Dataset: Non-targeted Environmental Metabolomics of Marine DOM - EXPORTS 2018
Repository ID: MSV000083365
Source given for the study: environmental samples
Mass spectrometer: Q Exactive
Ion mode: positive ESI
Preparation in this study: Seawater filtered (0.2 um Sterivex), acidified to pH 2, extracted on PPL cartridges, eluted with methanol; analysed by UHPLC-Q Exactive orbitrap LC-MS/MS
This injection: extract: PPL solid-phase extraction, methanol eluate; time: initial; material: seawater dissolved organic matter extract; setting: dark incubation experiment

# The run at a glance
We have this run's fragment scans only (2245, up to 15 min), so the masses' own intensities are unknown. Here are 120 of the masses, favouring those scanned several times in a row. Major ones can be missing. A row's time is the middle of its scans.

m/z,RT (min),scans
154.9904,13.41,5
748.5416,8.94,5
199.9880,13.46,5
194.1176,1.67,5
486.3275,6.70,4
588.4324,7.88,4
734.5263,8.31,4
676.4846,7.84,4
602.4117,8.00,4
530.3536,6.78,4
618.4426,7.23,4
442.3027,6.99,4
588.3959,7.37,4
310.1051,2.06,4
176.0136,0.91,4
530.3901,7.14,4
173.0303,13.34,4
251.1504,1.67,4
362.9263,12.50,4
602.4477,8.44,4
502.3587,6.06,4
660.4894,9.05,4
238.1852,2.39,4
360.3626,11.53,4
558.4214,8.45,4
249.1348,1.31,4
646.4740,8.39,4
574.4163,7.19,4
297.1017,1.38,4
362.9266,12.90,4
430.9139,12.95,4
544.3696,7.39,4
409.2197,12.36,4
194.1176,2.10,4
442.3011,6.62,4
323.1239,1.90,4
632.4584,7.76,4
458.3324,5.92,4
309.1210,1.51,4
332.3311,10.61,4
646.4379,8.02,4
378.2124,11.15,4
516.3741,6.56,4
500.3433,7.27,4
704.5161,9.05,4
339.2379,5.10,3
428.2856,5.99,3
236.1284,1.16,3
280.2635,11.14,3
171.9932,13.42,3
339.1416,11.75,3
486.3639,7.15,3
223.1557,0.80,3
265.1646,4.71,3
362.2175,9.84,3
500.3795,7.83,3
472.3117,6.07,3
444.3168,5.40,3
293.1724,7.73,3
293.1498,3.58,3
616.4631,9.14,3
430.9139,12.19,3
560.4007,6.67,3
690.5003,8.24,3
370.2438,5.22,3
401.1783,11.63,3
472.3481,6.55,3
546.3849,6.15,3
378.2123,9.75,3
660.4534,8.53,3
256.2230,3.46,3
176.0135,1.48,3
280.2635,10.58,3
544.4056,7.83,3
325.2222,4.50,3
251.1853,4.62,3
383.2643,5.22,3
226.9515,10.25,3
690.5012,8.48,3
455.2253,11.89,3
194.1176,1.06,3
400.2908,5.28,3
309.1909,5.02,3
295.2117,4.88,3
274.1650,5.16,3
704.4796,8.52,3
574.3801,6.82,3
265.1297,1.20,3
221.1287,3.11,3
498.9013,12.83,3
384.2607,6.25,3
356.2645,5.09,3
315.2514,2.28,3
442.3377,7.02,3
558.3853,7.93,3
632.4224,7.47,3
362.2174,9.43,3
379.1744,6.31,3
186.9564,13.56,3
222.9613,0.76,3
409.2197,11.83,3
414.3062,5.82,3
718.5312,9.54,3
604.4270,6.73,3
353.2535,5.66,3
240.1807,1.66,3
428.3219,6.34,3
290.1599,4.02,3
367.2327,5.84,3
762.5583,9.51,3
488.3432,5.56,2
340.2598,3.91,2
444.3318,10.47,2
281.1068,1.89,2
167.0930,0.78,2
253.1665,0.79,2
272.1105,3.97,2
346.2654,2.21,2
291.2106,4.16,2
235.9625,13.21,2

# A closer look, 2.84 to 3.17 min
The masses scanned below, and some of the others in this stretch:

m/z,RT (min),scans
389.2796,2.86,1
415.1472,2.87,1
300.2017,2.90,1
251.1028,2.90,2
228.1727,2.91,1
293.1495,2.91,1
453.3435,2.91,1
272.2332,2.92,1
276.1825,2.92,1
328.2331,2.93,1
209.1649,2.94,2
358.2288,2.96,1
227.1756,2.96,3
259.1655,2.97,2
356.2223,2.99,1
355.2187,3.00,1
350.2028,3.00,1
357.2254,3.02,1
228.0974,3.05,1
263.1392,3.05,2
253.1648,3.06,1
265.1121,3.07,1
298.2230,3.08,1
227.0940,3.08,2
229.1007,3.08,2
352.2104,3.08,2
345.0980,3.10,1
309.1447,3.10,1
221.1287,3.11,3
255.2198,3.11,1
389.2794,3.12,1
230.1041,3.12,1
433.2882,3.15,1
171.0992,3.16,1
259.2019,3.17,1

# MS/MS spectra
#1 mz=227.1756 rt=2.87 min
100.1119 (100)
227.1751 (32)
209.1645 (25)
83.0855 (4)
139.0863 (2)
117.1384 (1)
Composition C12H23N2O2+; not identified further. (p = 1.00).
Annotated peaks:
- 227.1751: C12H23N2O2+ (precursor)
- 209.1645: C12H21N2O+ loss of H2O
- 100.1119: C6H14N+

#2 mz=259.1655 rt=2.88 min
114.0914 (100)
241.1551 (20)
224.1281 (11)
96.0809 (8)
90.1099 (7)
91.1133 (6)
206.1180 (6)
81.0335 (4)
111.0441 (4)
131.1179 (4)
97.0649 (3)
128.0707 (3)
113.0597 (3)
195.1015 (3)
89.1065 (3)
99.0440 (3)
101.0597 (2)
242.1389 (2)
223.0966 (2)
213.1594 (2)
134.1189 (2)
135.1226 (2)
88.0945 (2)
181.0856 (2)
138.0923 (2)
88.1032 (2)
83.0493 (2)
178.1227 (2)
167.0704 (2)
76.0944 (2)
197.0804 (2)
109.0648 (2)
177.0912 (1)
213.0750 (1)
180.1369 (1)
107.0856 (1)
C12H23N2O4+; most likely C12H22N2O4 as [M+H]+. No structure assigned. (p = 0.96).
Ranked candidates for C12H22N2O4 [M+H]+:
- NC(=O)CCCCCNC(=O)CCCCC(=O)O (in silico): 15%
- other: 85%
Annotated peaks:
- 241.1551: C12H21N2O3+ loss of H2O
- 224.1281: C12H18NO3+ loss of H2O + NH3
- 206.1180: C12H16NO2+ loss of 2 H2O + NH3
- 114.0914: C6H12NO+
- 96.0809: C6H10N+

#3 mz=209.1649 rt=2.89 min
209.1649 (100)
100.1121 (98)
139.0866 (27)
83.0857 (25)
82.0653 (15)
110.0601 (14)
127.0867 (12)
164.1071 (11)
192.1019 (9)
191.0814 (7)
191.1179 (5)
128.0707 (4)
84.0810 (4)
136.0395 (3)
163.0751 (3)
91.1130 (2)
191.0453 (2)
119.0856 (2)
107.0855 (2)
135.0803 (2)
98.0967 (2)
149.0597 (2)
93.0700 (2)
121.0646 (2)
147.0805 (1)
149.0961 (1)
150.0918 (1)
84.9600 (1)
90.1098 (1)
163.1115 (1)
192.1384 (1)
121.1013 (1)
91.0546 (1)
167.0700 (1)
Composition C12H21N2O+; not identified further. (p = 1.00).
Annotated peaks:
- 209.1649: C12H21N2O+ (precursor)
- 164.1071: C10H14NO+ loss of C2H7N
- 139.0866: C7H11N2O+ loss of C5H10
- 127.0867: C6H11N2O+ loss of C6H10
- 110.0601: C6H8NO+ loss of C6H13N
- 100.1121: C6H14N+
- 84.0810: C5H10N+
- 83.0857: C6H11+
- 82.0653: C5H8N+

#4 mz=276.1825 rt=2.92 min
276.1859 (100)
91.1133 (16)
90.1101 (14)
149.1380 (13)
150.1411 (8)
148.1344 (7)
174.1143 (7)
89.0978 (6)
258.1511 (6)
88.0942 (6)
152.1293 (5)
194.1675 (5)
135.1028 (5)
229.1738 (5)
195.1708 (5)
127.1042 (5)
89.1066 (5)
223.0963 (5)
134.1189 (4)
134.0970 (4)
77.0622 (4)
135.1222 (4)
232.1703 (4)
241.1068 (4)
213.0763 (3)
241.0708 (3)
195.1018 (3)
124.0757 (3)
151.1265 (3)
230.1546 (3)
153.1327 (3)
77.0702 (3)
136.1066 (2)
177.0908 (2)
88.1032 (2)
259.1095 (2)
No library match. Formula: undetermined.

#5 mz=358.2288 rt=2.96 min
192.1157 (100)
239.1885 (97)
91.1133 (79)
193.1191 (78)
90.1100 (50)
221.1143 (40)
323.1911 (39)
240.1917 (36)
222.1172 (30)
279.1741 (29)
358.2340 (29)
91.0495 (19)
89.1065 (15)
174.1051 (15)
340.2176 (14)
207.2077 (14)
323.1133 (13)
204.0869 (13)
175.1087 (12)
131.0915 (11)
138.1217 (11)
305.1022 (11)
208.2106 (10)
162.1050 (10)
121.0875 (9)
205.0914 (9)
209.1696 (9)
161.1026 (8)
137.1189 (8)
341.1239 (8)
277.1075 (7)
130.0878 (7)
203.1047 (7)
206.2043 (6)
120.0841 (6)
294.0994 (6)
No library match. Formula: undetermined. Neutral losses: H2O to 340.2176, H2O + NH3 to 323.1911.

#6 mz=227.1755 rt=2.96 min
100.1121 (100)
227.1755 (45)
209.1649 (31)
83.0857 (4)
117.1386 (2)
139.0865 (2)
Composition C12H23N2O2+; not identified further. (p = 1.00).
Annotated peaks:
- 227.1755: C12H23N2O2+ (precursor)
- 209.1649: C12H21N2O+ loss of H2O
- 100.1121: C6H14N+
- 83.0857: C6H11+

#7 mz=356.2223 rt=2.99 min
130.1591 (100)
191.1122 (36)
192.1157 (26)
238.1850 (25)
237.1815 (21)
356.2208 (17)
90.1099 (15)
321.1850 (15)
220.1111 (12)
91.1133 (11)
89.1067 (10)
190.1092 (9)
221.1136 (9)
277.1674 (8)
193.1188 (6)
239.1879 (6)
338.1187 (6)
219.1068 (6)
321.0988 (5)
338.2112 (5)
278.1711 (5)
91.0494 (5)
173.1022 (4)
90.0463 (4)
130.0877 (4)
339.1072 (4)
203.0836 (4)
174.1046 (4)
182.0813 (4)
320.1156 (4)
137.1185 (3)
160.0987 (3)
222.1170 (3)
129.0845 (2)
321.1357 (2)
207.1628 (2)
Ion formula probably C22H30NO3+.

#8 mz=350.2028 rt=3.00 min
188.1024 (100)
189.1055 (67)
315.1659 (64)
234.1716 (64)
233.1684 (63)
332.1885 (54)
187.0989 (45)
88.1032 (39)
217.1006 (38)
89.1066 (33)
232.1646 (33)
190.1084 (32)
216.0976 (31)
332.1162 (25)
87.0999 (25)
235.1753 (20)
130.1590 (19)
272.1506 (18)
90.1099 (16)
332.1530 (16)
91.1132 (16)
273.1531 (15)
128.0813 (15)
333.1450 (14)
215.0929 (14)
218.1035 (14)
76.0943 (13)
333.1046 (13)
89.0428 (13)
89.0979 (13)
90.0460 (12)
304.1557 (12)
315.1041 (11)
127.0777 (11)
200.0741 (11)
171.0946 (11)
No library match. Formula: undetermined. Neutral losses: H2O + NH3 to 315.1659. Fragments with one fitting formula: 130.1590 C8H20N+.

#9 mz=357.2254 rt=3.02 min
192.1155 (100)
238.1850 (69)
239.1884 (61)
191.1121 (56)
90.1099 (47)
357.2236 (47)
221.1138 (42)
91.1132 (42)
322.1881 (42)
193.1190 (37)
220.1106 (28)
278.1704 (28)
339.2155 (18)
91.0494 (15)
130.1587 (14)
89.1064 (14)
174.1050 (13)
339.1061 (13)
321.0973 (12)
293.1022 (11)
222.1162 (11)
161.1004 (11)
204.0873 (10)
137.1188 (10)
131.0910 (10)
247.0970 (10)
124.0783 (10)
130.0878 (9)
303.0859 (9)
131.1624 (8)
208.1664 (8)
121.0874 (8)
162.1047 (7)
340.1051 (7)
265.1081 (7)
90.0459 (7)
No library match. Formula: undetermined. Neutral losses: H2O to 339.2155, H2O + NH3 to 322.1881. Fragments with one fitting formula: 130.1587 C8H20N+.

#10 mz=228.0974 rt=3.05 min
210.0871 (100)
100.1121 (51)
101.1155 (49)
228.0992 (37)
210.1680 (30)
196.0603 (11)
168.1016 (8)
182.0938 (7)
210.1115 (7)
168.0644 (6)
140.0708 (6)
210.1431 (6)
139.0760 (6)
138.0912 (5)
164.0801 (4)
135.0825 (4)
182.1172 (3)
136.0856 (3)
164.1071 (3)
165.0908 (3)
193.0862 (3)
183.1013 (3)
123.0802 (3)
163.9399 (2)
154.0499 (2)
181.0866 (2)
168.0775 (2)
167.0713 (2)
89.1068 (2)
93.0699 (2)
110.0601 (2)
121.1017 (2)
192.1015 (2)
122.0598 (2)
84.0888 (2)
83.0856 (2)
Ion formula probably C9H14N3O4+. (p = 0.68).
Annotated peaks:
- 228.0992: C9H14N3O4+ (precursor)
- 210.0871: C9H12N3O3+ loss of H2O
- 140.0708: C7H10NO2+ loss of C2H4N2O2
- 139.0760: C8H11O2+ loss of CH3N3O2
- 138.0912: C8H12NO+ loss of CH2N2O3
- 100.1121: C6H14N+

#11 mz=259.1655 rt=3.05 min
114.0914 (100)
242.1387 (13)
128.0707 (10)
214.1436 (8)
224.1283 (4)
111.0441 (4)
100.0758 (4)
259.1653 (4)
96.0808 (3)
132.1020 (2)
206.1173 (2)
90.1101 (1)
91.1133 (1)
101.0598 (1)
C12H23N2O4+; most likely C12H22N2O4 as [M+H]+. No structure assigned. (p = 0.98).
Ranked candidates for C12H22N2O4 [M+H]+:
- NC(=O)CCCCC(=O)NCCCCCC(=O)O (in silico): 11%
- other: 89%
Annotated peaks:
- 259.1653: C12H23N2O4+ (precursor)
- 242.1387: C12H20NO4+ loss of NH3
- 224.1283: C12H18NO3+ loss of H2O + NH3
- 214.1436: C11H20NO3+ loss of CH3NO
- 128.0707: C6H10NO2+
- 114.0914: C6H12NO+
- 111.0441: C6H7O2+

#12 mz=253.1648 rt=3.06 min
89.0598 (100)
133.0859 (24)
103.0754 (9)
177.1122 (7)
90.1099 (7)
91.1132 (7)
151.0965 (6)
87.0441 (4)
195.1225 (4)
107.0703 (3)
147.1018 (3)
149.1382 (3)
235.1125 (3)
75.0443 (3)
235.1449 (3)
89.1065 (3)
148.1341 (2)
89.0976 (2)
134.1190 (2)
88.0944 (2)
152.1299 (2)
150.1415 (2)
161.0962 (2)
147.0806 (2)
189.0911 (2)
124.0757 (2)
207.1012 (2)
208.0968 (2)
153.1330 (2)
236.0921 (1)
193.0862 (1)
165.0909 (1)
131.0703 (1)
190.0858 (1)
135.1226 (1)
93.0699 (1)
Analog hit: Tetraethyleneglycol monobutyl ether | CCCCOCCOCCOCCOCCO | [M+H]+ | delta +1.9793 | +O -CH2. (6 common, 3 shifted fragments) So [M+H]+ of C11H24O6. The link is tentative.
Annotated peaks:
- 195.1225: C8H19O5+ loss of C3H6O
- 177.1122: C8H17O4+ loss of C3H8O2
- 151.0965: C6H15O4+
- 147.1018: C7H15O3+
- 133.0859: C6H13O3+
- 107.0703: C4H11O3+
- 103.0754: C5H11O2+
- 89.0598: C4H9O2+
- 87.0441: C4H7O2+
- 75.0443: C3H7O2+

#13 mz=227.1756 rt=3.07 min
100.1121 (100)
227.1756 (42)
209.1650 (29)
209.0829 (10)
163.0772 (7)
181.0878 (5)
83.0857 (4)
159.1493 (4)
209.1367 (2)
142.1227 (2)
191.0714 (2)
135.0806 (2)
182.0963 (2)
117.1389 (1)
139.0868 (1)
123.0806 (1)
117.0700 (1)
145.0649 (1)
Composition C12H23N2O2+; not identified further. (p = 1.00).
Annotated peaks:
- 227.1756: C12H23N2O2+ (precursor)
- 209.1650: C12H21N2O+ loss of H2O
- 159.1493: C8H19N2O+ loss of C4H4O
- 100.1121: C6H14N+
- 83.0857: C6H11+

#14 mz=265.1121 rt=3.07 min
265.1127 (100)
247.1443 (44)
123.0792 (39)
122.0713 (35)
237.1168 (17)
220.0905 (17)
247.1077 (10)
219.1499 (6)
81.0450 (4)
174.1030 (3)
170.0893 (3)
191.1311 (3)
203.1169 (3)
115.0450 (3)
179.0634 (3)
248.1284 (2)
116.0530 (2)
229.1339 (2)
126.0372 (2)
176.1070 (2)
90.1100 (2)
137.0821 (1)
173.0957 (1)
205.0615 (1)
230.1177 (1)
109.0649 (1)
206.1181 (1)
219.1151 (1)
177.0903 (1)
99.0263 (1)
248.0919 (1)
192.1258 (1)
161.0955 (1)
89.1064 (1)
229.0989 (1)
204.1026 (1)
Composition C12H17N4OS+; not identified further. (p = 0.93).
Annotated peaks:
- 265.1127: C12H17N4OS+ (precursor)
- 237.1168: C11H17N4S+ loss of CO
- 220.0905: C11H14N3S+ loss of CH3NO
- 179.0634: C9H11N2S+ loss of C3H6N2O
- 174.1030: C10H12N3+ loss of C2H5NOS
- 126.0372: C6H8NS+
- 123.0792: C6H9N3+•
- 122.0713: C6H8N3+
- 116.0530: C5H10NS+
- 81.0450: C4H5N2+

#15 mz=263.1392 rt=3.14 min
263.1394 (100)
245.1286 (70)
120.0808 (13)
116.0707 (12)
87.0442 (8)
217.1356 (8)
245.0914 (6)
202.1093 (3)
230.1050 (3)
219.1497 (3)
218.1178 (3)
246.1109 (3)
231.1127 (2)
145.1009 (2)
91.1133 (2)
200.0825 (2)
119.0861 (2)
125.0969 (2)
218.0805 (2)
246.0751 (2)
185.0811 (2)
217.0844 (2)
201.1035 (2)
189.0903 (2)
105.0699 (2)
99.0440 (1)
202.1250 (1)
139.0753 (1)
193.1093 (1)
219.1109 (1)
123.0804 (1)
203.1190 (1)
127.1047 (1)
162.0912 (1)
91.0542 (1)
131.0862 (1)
Composition C14H19N2O3+; not identified further. (p = 1.00).
Annotated peaks:
- 263.1394: C14H19N2O3+ (precursor)
- 245.1286: C14H17N2O2+ loss of H2O
- 120.0808: C8H10N+
- 116.0707: C5H10NO2+
- 87.0442: C4H7O2+

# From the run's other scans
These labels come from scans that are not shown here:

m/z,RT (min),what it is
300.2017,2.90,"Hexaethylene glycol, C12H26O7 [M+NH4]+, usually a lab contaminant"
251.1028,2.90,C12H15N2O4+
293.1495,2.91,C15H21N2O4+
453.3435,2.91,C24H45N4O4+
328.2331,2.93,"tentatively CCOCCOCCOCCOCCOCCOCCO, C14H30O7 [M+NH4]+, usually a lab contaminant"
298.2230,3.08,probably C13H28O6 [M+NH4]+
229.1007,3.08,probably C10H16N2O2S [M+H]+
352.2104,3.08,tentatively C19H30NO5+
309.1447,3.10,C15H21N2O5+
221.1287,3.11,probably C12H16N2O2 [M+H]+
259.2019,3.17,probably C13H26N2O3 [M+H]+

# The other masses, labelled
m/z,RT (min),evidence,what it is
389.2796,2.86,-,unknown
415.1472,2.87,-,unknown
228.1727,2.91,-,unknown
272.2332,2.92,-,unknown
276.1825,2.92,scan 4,unknown
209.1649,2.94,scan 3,C12H21N2O+
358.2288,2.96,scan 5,unknown
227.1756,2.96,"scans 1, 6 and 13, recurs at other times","C12H23N2O2+ (perhaps background, or a peak's tail)"
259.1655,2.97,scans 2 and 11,probably C12H22N2O4 [M+H]+
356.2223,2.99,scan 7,tentatively C22H30NO3+
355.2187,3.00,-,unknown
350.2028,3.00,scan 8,unknown
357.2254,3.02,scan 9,unknown
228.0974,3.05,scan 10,tentatively C9H14N3O4+
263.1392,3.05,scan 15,C14H19N2O3+
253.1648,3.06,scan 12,probably C11H24O6 [M+H]+
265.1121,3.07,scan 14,C12H17N4OS+
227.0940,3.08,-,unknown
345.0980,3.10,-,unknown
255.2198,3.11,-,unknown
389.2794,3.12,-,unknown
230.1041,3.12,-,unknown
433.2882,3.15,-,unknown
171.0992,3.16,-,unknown